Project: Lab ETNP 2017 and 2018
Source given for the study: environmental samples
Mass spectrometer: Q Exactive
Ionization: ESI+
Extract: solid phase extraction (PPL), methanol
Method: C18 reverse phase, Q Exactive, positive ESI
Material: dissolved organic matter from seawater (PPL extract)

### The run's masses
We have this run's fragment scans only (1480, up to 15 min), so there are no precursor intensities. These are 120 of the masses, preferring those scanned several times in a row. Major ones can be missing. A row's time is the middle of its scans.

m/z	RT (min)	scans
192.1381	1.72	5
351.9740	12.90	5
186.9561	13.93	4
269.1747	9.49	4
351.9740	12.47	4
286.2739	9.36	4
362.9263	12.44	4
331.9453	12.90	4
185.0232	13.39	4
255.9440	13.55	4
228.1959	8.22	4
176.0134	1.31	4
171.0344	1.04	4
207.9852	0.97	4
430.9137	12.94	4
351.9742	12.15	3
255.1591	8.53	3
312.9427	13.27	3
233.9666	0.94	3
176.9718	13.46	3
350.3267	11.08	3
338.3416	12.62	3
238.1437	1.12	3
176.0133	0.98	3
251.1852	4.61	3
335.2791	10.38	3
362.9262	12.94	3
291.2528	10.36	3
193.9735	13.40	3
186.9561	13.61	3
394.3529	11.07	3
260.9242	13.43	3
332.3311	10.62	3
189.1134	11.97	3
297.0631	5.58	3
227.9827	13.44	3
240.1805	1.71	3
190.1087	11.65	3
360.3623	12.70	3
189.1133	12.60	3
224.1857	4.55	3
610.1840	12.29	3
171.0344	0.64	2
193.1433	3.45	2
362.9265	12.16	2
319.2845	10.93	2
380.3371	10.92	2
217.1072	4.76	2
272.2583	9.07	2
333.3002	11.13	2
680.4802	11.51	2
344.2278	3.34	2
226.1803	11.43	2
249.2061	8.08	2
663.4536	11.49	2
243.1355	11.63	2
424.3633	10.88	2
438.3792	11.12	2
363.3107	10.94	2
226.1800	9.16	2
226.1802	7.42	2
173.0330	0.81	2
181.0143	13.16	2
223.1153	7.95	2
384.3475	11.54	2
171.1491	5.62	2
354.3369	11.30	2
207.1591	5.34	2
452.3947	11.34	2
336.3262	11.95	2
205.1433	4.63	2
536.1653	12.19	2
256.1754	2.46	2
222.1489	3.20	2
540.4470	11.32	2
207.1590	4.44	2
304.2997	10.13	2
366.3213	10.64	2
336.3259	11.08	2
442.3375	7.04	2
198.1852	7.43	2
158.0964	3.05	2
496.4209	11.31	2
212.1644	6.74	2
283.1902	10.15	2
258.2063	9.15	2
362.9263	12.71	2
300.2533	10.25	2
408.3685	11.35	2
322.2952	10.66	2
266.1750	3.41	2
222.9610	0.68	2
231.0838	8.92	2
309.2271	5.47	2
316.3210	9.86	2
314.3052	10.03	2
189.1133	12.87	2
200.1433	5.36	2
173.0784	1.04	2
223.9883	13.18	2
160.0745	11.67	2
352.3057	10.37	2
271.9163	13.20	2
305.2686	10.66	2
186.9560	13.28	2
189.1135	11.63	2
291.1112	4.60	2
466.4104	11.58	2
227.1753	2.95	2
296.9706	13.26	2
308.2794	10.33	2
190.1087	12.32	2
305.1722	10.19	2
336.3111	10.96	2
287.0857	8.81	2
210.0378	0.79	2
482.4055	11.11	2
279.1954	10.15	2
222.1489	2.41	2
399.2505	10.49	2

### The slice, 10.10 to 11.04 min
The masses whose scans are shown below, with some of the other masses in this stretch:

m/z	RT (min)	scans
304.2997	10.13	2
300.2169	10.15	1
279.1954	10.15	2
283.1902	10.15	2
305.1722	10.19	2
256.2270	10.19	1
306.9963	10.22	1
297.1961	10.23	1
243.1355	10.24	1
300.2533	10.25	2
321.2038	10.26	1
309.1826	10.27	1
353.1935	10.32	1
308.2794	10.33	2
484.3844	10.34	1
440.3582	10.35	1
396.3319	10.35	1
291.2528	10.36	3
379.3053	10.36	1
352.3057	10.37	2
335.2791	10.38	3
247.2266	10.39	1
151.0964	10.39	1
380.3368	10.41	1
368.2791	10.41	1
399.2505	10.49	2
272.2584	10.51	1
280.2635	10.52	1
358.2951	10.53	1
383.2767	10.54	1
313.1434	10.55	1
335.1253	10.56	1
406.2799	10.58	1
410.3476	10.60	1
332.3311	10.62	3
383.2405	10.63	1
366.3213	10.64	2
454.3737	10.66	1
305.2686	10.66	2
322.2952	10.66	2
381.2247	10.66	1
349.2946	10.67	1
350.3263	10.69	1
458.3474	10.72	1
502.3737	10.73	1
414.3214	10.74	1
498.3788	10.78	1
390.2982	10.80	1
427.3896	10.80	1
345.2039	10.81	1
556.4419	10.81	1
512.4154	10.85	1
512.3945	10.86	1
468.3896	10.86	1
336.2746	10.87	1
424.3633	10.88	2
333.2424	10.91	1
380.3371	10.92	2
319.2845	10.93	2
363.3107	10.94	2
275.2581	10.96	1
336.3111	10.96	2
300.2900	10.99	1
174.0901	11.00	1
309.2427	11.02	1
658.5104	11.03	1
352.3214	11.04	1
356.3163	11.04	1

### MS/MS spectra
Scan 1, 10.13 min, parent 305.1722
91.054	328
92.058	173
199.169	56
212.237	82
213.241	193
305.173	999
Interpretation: The ion is C16H26NaO4+. This ion alone may not settle the call.

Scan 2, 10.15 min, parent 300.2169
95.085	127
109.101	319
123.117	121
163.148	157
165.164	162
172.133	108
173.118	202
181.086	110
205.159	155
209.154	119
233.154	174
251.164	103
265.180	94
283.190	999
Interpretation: The ion is C16H30NO4+. Confidence 1.00.
Peak formulas, by exact mass: 95.085 C7H11+ | 109.101 C8H13+ | 123.117 C9H15+ | 163.148 C12H19+ | 165.164 C12H21+ | 172.133 C9H18NO2+ | 173.118 C9H17O3+ | 205.159 C14H21O+ | 209.154 C13H21O2+ loss of C3H9NO2 | 233.154 C15H21O2+ | 251.164 C15H23O3+ | 265.180 C16H25O3+ loss of H2O + NH3 | 283.190 C16H27O4+ loss of NH3

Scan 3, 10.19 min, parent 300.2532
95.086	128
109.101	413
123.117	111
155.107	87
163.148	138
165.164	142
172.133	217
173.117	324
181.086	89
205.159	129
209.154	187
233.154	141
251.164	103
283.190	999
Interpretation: Best ion formula, uncertain: C17H34NO3+. Confidence 0.67.
Peak formulas, by exact mass: 95.086 C7H11+ | 109.101 C8H13+ | 123.117 C9H15+ | 155.107 C9H15O2+ | 163.148 C12H19+ | 165.164 C12H21+ | 172.133 C9H18NO2+ | 173.117 C9H17O3+ | 205.159 C14H21O+

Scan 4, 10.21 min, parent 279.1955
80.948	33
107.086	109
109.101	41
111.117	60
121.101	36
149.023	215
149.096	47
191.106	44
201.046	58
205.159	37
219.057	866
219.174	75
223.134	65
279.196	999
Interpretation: Best ion formula, uncertain: C17H27O3+.

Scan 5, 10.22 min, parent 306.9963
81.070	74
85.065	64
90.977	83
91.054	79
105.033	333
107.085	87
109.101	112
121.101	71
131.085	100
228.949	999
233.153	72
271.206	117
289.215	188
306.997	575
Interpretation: Ion C14H12BrO3+, likely [M+H]+ of C14H11BrO3; structure open. This scan alone may not settle the call. Confidence 0.73.
Peak formulas, by exact mass: 81.070 C6H9+ | 91.054 C7H7+ | 105.033 C7H5O+ | 131.085 C10H11+ | 228.949 C8H6BrO3+ loss of C6H6 | 306.997 C14H12BrO3+ precursor
Chance of each structure for C14H11BrO3 [M+H]+: (5-bromo-2-hydroxy-4-methoxyphenyl)-phenylmethanone, COc1cc(O)c(C(=O)c2ccccc2)cc1Br (15%) | (3-bromo-2-hydroxy-4-methoxyphenyl)-phenylmethanone, COc1ccc(C(=O)c2ccccc2)c(O)c1Br (6%) | (3-bromo-2-hydroxy-5-methoxyphenyl)-phenylmethanone, COc1cc(Br)c(O)c(C(=O)c2ccccc2)c1 (4%) | (5-bromo-2-hydroxy-3-methoxyphenyl)-phenylmethanone, COc1cc(Br)cc(C(=O)c2ccccc2)c1O (4%) | (3-bromo-4-hydroxy-5-methoxyphenyl)-phenylmethanone, COc1cc(C(=O)c2ccccc2)cc(Br)c1O (4%) | other (67%)

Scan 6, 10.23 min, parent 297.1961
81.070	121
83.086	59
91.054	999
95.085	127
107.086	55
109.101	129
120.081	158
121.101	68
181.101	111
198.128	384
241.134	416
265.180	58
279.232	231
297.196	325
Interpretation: [M+H]+ of C19H24N2O, probably 1,1-dibenzyl-3-tert-butylurea, CC(C)(C)NC(=O)N(Cc1ccccc1)Cc1ccccc1. Confidence 0.74. Class: Benzene and substituted derivatives.
Peak formulas, by exact mass: 81.070 C6H9+ | 83.086 C6H11+ | 91.054 C7H7+ benzyl/tropylium | 95.085 C7H11+ | 107.086 C8H11+ | 109.101 C8H13+ | 120.081 C8H10N+ | 121.101 C9H13+ | 181.101 C14H13+ | 198.128 C14H16N+ loss of C5H9NO | 241.134 C15H17N2O+ loss of C4H8 | 297.196 C19H25N2O+ precursor
Chance of each structure for C19H24N2O [M+H]+: 1,1-dibenzyl-3-tert-butylurea, CC(C)(C)NC(=O)N(Cc1ccccc1)Cc1ccccc1 (74%) | other (26%)

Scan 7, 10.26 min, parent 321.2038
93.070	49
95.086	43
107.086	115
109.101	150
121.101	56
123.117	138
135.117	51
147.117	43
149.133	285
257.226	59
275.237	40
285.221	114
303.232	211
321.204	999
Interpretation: The ion is C17H30NaO4+. Confidence 0.91. Class: Fatty Acyls. This ion alone may not settle the call.
Peak formulas, by exact mass: 93.070 C7H9+ | 95.086 C7H11+ | 107.086 C8H11+ | 109.101 C8H13+ | 121.101 C9H13+ | 123.117 C9H15+ | 135.117 C10H15+ | 147.117 C11H15+ | 149.133 C11H17+ | 321.204 C17H30NaO4+ precursor

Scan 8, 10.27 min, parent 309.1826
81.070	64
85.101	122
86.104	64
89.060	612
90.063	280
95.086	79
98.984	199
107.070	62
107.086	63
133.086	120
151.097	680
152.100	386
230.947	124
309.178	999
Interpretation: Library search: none. No confident formula. Low-mass fragments fit 151.097 C6H15O4+, 133.086 C6H13O3+, 107.086 C8H11+, 107.070 C4H11O3+, 95.086 C7H11+, 89.060 C4H9O2+, 85.101 C6H13+, 81.070 C6H9+.

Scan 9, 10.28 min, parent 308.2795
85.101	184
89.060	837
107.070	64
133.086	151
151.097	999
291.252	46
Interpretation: [M+NH4]+ of C16H34O4; a weak lead is 2-[2-(2-decoxyethoxy)ethoxy]ethanol, CCCCCCCCCCOCCOCCOCCO or something close to it. Confidence 0.56. Class: Organooxygen compounds.
Peak formulas, by exact mass: 85.101 C6H13+ | 107.070 C4H11O3+ | 151.097 C6H15O4+ | 291.252 C16H35O4+ loss of NH3

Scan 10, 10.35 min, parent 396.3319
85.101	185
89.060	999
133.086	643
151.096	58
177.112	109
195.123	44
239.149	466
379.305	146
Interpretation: [M+NH4]+ of C20H42O6; a weak lead is 2-[2-[2-[2-(2-decoxyethoxy)ethoxy]ethoxy]ethoxy]ethanol, CCCCCCCCCCOCCOCCOCCOCCOCCO or something close to it. Confidence 0.51.
Peak formulas, by exact mass: 85.101 C6H13+ | 89.060 C4H9O2+ | 133.086 C6H13O3+ | 151.096 C6H15O4+ | 177.112 C8H17O4+ | 195.123 C8H19O5+ | 239.149 C10H23O6+ | 379.305 C20H43O6+ loss of NH3

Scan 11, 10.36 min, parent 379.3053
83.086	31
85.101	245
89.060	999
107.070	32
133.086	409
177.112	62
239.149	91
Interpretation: Appears at about the same time as scan 10, and together they fit one molecule, C20H42O6, as [M+NH4]+ there and [M+H]+ here. The ion is then C20H43O6+.
Peak formulas, by exact mass: 83.086 C6H11+ | 85.101 C6H13+ | 89.060 C4H9O2+ | 133.086 C6H13O3+ | 177.112 C8H17O4+ | 239.149 C10H23O6+

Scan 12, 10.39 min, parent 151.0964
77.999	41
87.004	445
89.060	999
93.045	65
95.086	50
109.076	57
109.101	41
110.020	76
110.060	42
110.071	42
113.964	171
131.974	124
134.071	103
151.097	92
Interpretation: [M+H]+ of C6H14O4; best candidate, uncertain: Triethylene glycol, OCCOCCOCCO. Confidence 0.67. Class: Organooxygen compounds.
Peak formulas, by exact mass: 89.060 C4H9O2+ loss of C2H6O2 | 151.097 C6H15O4+ precursor
Chance of each structure for C6H14O4 [M+H]+: Triethylene glycol, OCCOCCOCCO (67%) | other (33%)

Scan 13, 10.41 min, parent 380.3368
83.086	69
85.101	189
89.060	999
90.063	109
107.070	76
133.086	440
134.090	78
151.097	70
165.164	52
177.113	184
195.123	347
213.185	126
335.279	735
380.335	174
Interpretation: [M+NH4]+ of C20H42O5: 3,6,9,12-Tetraoxatetracosan-1-ol, CCCCCCCCCCCCOCCOCCOCCOCCO, or an isomer much like it. Confidence 0.90.
Peak formulas, by exact mass: 83.086 C6H11+ | 85.101 C6H13+ | 107.070 C4H11O3+ | 151.097 C6H15O4+ | 165.164 C12H21+ | 195.123 C8H19O5+ | 335.279 C18H39O5+ loss of C2H7N | 380.335 C20H46NO5+ precursor
Chance of each structure for C20H42O5 [M+NH4]+: 3,6,9,12-Tetraoxatetracosan-1-ol, CCCCCCCCCCCCOCCOCCOCCOCCO (28%) | other (72%)

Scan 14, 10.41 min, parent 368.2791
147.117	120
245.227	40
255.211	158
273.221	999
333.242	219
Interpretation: The ion is C21H38NO4+. Confidence 1.00.
Peak formulas, by exact mass: 147.117 C11H15+ | 245.227 C18H29+ | 255.211 C19H27+ | 273.221 C19H29O+ | 333.242 C21H33O3+ loss of H2O + NH3

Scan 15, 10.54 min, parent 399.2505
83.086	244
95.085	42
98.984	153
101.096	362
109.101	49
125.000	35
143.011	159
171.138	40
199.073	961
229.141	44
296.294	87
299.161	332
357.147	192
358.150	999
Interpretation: [M+H]+ of C18H39O7P, probably Tri(butoxyethyl)phosphate, CCCCOCCOP(=O)(OCCOCCCC)OCCOCCCC. Confidence 0.89. Class: Organic phosphoric acids and derivatives.
Peak formulas, by exact mass: 83.086 C6H11+ | 95.085 C7H11+ | 98.984 H4O4P+ | 101.096 C6H13O+ | 109.101 C8H13+ | 143.011 C2H8O5P+ | 199.073 C6H16O5P+ | 299.161 C12H28O6P+
Chance of each structure for C18H39O7P [M+H]+: Tri(butoxyethyl)phosphate, CCCCOCCOP(=O)(OCCOCCCC)OCCOCCCC (89%) | other (11%)

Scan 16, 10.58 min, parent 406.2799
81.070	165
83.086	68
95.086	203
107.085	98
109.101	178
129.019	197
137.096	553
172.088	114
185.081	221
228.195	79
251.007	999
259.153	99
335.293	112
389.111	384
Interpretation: Ion C20H40NO7+, likely [M+NH4]+ of C20H36O7; structure open. Confidence 0.86.
Peak formulas, by exact mass: 81.070 C6H9+ | 83.086 C6H11+ | 95.086 C7H11+ | 107.085 C8H11+ | 109.101 C8H13+ | 129.019 C5H5O4+ | 137.096 C9H13O+ | 172.088 C12H12O+• | 185.081 C9H13O4+ | 228.195 C13H26NO2+
Chance of each structure for C20H36O7 [M+NH4]+: CCCCCCOC(=O)CC(O)(CC(=O)OCCCC)C(=O)OCCCC (in silico) (12%) | CCCCCCOC(=O)C(O)(CC(=O)OCCCC)CC(=O)OCCCC (7%) | other (81%)

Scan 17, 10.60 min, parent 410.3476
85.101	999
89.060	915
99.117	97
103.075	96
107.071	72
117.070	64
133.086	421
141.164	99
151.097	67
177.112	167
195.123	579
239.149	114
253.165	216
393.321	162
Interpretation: Ion C21H48NO6+, likely [M+NH4]+ of C21H44O6; structure open. Confidence 0.98. Class: Organooxygen compounds.
Peak formulas, by exact mass: 85.101 C6H13+ | 99.117 C7H15+ | 103.075 C5H11O2+ | 107.071 C4H11O3+ | 117.070 C9H9+ | 141.164 C10H21+ | 151.097 C6H15O4+ | 195.123 C8H19O5+ | 239.149 C10H23O6+ | 253.165 C11H25O6+ | 393.321 C21H45O6+ loss of NH3
Chance of each structure for C21H44O6 [M+NH4]+: 2-[2-[2-[2-(2-undecoxyethoxy)ethoxy]ethoxy]ethoxy]ethanol, CCCCCCCCCCCOCCOCCOCCOCCOCCO (11%) | CCCCCCCCCCOCC(C)OCCOCCOCCOCCO (in silico) (6%) | CCCCCCCCCCOCCCOCCOCCOCCOCCO (in silico) (5%) | other (78%)

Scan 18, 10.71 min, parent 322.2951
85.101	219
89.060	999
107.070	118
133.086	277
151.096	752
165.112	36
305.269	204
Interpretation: [M+NH4]+ of C17H36O4; a weak lead is 2-[2-(2-undecoxyethoxy)ethoxy]ethanol, CCCCCCCCCCCOCCOCCOCCO or something close to it. Confidence 0.69. Class: Organooxygen compounds.
Peak formulas, by exact mass: 85.101 C6H13+ | 107.070 C4H11O3+ | 151.096 C6H15O4+ | 305.269 C17H37O4+ loss of NH3

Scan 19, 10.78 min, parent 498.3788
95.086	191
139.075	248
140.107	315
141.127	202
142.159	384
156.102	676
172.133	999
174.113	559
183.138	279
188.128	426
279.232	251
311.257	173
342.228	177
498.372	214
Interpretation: The ion is C28H52NO6+. Confidence 0.98. Class: Fatty Acyls.
Peak formulas, by exact mass: 95.086 C7H11+ | 139.075 C8H11O2+ | 140.107 C8H14NO+ | 141.127 C9H17O+ | 142.159 C9H20N+ | 156.102 C8H14NO2+ | 172.133 C9H18NO2+ | 174.113 C8H16NO3+ | 183.138 C11H19O2+ | 188.128 C9H18NO3+ | 279.232 C18H31O2+ | 311.257 C19H35O3+ | 342.228 C18H32NO5+

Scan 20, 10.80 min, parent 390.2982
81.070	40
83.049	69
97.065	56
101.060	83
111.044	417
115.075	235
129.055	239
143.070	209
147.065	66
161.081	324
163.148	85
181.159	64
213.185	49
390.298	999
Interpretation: Best ion formula, uncertain: C22H41NNaO3+. This ion alone may not settle the call. Confidence 0.72.
Peak formulas, by exact mass: 81.070 C6H9+ | 83.049 C5H7O+ | 97.065 C6H9O+ | 101.060 C5H9O2+ | 111.044 C6H7O2+ | 115.075 C6H11O2+ | 129.055 C6H9O3+ | 143.070 C7H11O3+ | 163.148 C12H19+ | 181.159 C12H21O+ | 213.185 C13H25O2+ | 390.298 C22H41NNaO3+ precursor

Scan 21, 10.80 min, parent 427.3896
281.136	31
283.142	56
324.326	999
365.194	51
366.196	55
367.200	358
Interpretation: The ion is C25H51N2O3+. Confidence 0.93.
Peak formulas, by exact mass: 324.326 C21H42NO+
Chance of each structure for C25H50N2O3 [M+H]+: carboxymethyl-dimethyl-[3-(octadecanoylamino)propyl]azanium, CCCCCCCCCCCCCCCCCC(=O)NCCC[N+](C)(C)CC(=O)[O-] (29%) | other (71%)

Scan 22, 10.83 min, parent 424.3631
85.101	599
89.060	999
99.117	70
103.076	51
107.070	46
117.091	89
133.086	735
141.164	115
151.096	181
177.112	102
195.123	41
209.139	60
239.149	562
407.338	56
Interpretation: [M+NH4]+ of C22H46O6; probably Laureth-5, CCCCCCCCCCCCOCCOCCOCCOCCOCCO or a near isomer. Confidence 0.80. Class: Organooxygen compounds.
Peak formulas, by exact mass: 85.101 C6H13+ | 99.117 C7H15+ | 103.076 C5H11O2+ | 107.070 C4H11O3+ | 117.091 C6H13O2+ | 141.164 C10H21+ | 151.096 C6H15O4+ | 195.123 C8H19O5+ | 209.139 C9H21O5+ | 239.149 C10H23O6+ | 407.338 C22H47O6+ loss of NH3

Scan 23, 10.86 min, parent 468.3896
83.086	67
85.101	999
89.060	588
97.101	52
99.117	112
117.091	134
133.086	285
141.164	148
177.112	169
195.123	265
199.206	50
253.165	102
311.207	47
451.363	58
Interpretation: Ion C24H54NO7+, likely [M+NH4]+ of C24H50O7; structure open. Confidence 0.99. Class: Organooxygen compounds.
Peak formulas, by exact mass: 83.086 C6H11+ | 85.101 C6H13+ | 97.101 C7H13+ | 99.117 C7H15+ | 117.091 C6H13O2+ | 141.164 C10H21+ | 195.123 C8H19O5+ | 199.206 C13H27O+ | 253.165 C11H25O6+ | 311.207 C14H31O7+ | 451.363 C24H51O7+ loss of NH3
Chance of each structure for C24H50O7 [M+NH4]+: CCCCCCCCCCOCC(C)OCC(C)OCCOCCOCCOCCO (in silico) (15%) | other (85%)

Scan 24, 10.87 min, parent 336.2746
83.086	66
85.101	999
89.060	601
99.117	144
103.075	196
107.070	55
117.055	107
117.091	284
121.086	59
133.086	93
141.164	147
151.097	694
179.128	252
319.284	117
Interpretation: Ion C17H38NO5+, likely [M+NH4]+ of C17H34O5; structure open. Confidence 0.85.
Peak formulas, by exact mass: 83.086 C6H11+ | 85.101 C6H13+ | 99.117 C7H15+ | 103.075 C5H11O2+ | 107.070 C4H11O3+ | 117.055 C5H9O3+ | 117.091 C6H13O2+ | 121.086 C5H13O3+ | 141.164 C10H21+ | 151.097 C6H15O4+ | 179.128 C8H19O4+

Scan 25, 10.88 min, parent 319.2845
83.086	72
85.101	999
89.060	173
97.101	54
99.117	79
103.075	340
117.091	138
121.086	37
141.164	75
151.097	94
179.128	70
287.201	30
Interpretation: Ion C18H39O4+, likely [M+H]+ of C18H38O4; structure open. Confidence 0.96. Class: Organooxygen compounds.
Peak formulas, by exact mass: 83.086 C6H11+ | 85.101 C6H13+ | 97.101 C7H13+ | 99.117 C7H15+ | 103.075 C5H11O2+ | 117.091 C6H13O2+ | 141.164 C10H21+ | 151.097 C6H15O4+ | 179.128 C8H19O4+
Chance of each structure for C18H38O4 [M+H]+: Triethylene Glycol Monododecyl Ether, CCCCCCCCCCCCOCCOCCOCCO (18%) | 2-[2-[2-(3-methylundecoxy)ethoxy]ethoxy]ethanol, CCCCCCCCC(C)CCOCCOCCOCCO (4%) | other (78%)

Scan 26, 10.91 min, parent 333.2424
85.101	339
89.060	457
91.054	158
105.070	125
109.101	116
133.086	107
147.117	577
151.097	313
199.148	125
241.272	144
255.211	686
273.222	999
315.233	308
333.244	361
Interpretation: Ion C21H33O3+, likely [M+H]+ of C21H32O3; structure open. Confidence 0.85.
Peak formulas, by exact mass: 85.101 C6H13+ | 91.054 C7H7+ | 105.070 C8H9+ | 109.101 C8H13+ | 147.117 C11H15+ | 199.148 C15H19+ | 255.211 C19H27+ loss of C2H6O3 | 273.222 C19H29O+ loss of C2H4O2 | 315.233 C21H31O2+ loss of H2O | 333.244 C21H33O3+ precursor

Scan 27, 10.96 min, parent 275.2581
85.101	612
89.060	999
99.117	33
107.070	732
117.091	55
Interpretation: Ion C16H35O3+, likely [M+H]+ of C16H34O3; structure open. Confidence 0.99. Class: Organooxygen compounds.
Peak formulas, by exact mass: 85.101 C6H13+ | 107.070 C4H11O3+ | 117.091 C6H13O2+
Chance of each structure for C16H34O3 [M+H]+: 2-(2-dodecoxyethoxy)ethanol, CCCCCCCCCCCCOCCOCCO (55%) | other (45%)

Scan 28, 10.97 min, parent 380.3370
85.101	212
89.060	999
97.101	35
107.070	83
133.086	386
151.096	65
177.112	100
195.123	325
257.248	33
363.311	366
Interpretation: [M+NH4]+ of C20H42O5; probably 3,6,9,12-Tetraoxatetracosan-1-ol, CCCCCCCCCCCCOCCOCCOCCOCCO or a near isomer. Confidence 0.83. Class: Organooxygen compounds.
Peak formulas, by exact mass: 85.101 C6H13+ | 107.070 C4H11O3+ | 151.096 C6H15O4+ | 195.123 C8H19O5+ | 363.311 C20H43O5+ loss of NH3

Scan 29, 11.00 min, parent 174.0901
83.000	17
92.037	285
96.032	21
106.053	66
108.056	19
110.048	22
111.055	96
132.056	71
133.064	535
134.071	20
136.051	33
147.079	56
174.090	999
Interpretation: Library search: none. No confident formula. Losses from the precursor: HCN to 147.079. Low-mass fragments fit 132.056 C7H6N3+.

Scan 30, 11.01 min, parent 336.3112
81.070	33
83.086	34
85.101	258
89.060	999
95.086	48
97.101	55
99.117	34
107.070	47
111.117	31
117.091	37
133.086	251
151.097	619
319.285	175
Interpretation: Appears at about the same time as scan 25, and together they fit one molecule, C18H38O4, as [M+H]+ there and [M+NH4]+ here. [M+NH4]+ of C18H38O4; probably Triethylene Glycol Monododecyl Ether, CCCCCCCCCCCCOCCOCCOCCO or a near isomer. Confidence 0.72. Class: Organooxygen compounds.
Peak formulas, by exact mass: 85.101 C6H13+ | 95.086 C7H11+ | 97.101 C7H13+ | 107.070 C4H11O3+ | 151.097 C6H15O4+ | 319.285 C18H39O4+ loss of NH3

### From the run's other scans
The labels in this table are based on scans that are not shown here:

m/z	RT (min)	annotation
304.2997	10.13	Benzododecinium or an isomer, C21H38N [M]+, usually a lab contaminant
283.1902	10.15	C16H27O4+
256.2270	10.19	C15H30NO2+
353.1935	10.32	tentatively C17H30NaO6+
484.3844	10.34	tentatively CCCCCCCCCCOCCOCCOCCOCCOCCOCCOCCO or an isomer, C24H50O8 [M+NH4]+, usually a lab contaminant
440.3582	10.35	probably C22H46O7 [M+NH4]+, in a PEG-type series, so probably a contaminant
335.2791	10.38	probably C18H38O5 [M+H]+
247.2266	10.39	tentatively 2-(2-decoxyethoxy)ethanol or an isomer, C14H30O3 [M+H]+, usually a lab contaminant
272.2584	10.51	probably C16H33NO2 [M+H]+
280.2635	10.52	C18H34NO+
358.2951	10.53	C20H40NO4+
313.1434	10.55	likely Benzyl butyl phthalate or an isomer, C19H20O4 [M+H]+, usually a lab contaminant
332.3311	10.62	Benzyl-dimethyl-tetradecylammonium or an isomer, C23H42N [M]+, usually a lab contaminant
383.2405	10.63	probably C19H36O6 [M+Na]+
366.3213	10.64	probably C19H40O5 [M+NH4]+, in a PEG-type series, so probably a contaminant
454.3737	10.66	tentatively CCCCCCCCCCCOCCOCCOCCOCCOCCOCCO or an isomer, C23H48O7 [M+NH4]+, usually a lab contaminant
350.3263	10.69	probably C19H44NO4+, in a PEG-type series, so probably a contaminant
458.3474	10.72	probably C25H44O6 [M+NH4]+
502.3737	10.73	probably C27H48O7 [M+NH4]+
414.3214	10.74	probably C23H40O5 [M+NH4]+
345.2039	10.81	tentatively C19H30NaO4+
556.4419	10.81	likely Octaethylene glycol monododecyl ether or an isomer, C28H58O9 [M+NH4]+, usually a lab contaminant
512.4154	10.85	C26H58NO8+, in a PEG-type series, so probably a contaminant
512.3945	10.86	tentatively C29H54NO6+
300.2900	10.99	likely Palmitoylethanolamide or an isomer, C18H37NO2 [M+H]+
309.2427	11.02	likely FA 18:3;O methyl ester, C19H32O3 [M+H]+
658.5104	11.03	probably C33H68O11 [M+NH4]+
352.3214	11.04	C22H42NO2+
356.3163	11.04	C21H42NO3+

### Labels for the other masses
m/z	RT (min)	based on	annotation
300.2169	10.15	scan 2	C16H30NO4+
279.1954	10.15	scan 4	tentatively C17H27O3+
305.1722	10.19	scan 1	probably C16H26NaO4+
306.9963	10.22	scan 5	probably C14H11BrO3 [M+H]+
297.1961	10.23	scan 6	likely 1,1-dibenzyl-3-tert-butylurea, C19H24N2O [M+H]+
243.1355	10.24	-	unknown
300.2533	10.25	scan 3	tentatively C17H34NO3+
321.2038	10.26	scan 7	probably C17H30NaO4+
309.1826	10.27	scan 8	unknown
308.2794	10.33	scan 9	tentatively 2-[2-(2-decoxyethoxy)ethoxy]ethanol or an isomer, C16H34O4 [M+NH4]+, usually a lab contaminant
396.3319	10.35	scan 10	tentatively 2-[2-[2-[2-(2-decoxyethoxy)ethoxy]ethoxy]ethoxy]ethanol or an isomer, C20H42O6 [M+NH4]+, usually a lab contaminant
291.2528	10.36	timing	probably [M+H]+ of the molecule that gives 308.2794 (tentatively 2-[2-(2-decoxyethoxy)ethoxy]ethanol or an isomer), usually a lab contaminant
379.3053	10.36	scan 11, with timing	probably [M+H]+ of the molecule that gives 396.3319 (C20H42O6), usually a lab contaminant
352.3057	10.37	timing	probably [M+NH4]+ of the molecule that gives 335.2791 (C18H38O5)
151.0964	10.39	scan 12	tentatively Triethylene glycol, C6H14O4 [M+H]+, usually a lab contaminant
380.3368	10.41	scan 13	3,6,9,12-Tetraoxatetracosan-1-ol or an isomer, C20H42O5 [M+NH4]+, usually a lab contaminant
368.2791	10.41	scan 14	C21H38NO4+
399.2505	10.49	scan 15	likely Tri(butoxyethyl)phosphate, C18H39O7P [M+H]+, usually a lab contaminant
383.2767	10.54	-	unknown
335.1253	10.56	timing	probably [M+Na]+ of the molecule that gives 313.1434 (likely Benzyl butyl phthalate or an isomer), usually a lab contaminant
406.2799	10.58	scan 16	probably C20H36O7 [M+NH4]+
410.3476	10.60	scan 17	probably C21H44O6 [M+NH4]+, in a PEG-type series, so probably a contaminant
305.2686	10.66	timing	probably [M+H]+ of the molecule that gives 322.2952 (tentatively 2-[2-(2-undecoxyethoxy)ethoxy]ethanol or an isomer), usually a lab contaminant
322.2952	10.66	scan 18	tentatively 2-[2-(2-undecoxyethoxy)ethoxy]ethanol or an isomer, C17H36O4 [M+NH4]+, usually a lab contaminant
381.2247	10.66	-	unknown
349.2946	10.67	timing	probably [M+H]+ of the molecule that gives 366.3213 (C19H40O5), in a PEG-type series, so probably a contaminant
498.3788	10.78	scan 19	C28H52NO6+
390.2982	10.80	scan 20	tentatively C22H41NNaO3+
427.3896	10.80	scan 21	C25H51N2O3+
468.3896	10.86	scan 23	probably C24H50O7 [M+NH4]+, in a PEG-type series, so probably a contaminant
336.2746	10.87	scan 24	probably C17H34O5 [M+NH4]+
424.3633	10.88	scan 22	likely Laureth-5 or an isomer, C22H46O6 [M+NH4]+, usually a lab contaminant
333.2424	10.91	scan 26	probably C21H32O3 [M+H]+
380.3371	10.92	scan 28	likely 3,6,9,12-Tetraoxatetracosan-1-ol or an isomer, C20H42O5 [M+NH4]+, usually a lab contaminant
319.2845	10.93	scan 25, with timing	probably [M+H]+ of the molecule that gives 336.3111 (likely Triethylene Glycol Monododecyl Ether or an isomer), usually a lab contaminant
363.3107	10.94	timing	probably [M+H]+ of the molecule that gives 380.3371 (likely 3,6,9,12-Tetraoxatetracosan-1-ol or an isomer), usually a lab contaminant
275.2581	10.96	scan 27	probably C16H34O3 [M+H]+
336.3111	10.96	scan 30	likely Triethylene Glycol Monododecyl Ether or an isomer, C18H38O4 [M+NH4]+, usually a lab contaminant
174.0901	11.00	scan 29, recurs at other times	unknown (perhaps background, or a peak's tail)

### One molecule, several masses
- At 10.33 min, 2 masses probably come from one molecule, tentatively 2-[2-(2-decoxyethoxy)ethoxy]ethanol or an isomer (C16H34O4), usually a lab contaminant: 308.2794 [M+NH4]+ and 291.2528 [M+H]+.
- At 10.35 min, 2 masses probably come from one molecule, tentatively 2-[2-[2-[2-(2-decoxyethoxy)ethoxy]ethoxy]ethoxy]ethanol or an isomer (C20H42O6), usually a lab contaminant: 396.3319 [M+NH4]+ and 379.3053 [M+H]+.
- At 10.38 min, 2 masses probably come from one molecule, C18H38O5: 335.2791 [M+H]+ and 352.3057 [M+NH4]+.
- At 10.55 min, 2 masses probably come from one molecule, likely Benzyl butyl phthalate or an isomer (C19H20O4), usually a lab contaminant: 313.1434 [M+H]+ and 335.1253 [M+Na]+.
- At 10.64 min, 2 masses probably come from one molecule, C19H40O5, in a PEG-type series, so probably a contaminant: 366.3213 [M+NH4]+ and 349.2946 [M+H]+.
- At 10.66 min, 2 masses probably come from one molecule, tentatively 2-[2-(2-undecoxyethoxy)ethoxy]ethanol or an isomer (C17H36O4), usually a lab contaminant: 322.2952 [M+NH4]+ and 305.2686 [M+H]+.
- At 10.92 min, 2 masses probably come from one molecule, likely 3,6,9,12-Tetraoxatetracosan-1-ol or an isomer (C20H42O5), usually a lab contaminant: 380.3371 [M+NH4]+ and 363.3107 [M+H]+.
- At 10.96 min, 2 masses probably come from one molecule, likely Triethylene Glycol Monododecyl Ether or an isomer (C18H38O4), usually a lab contaminant: 336.3111 [M+NH4]+ and 319.2845 [M+H]+.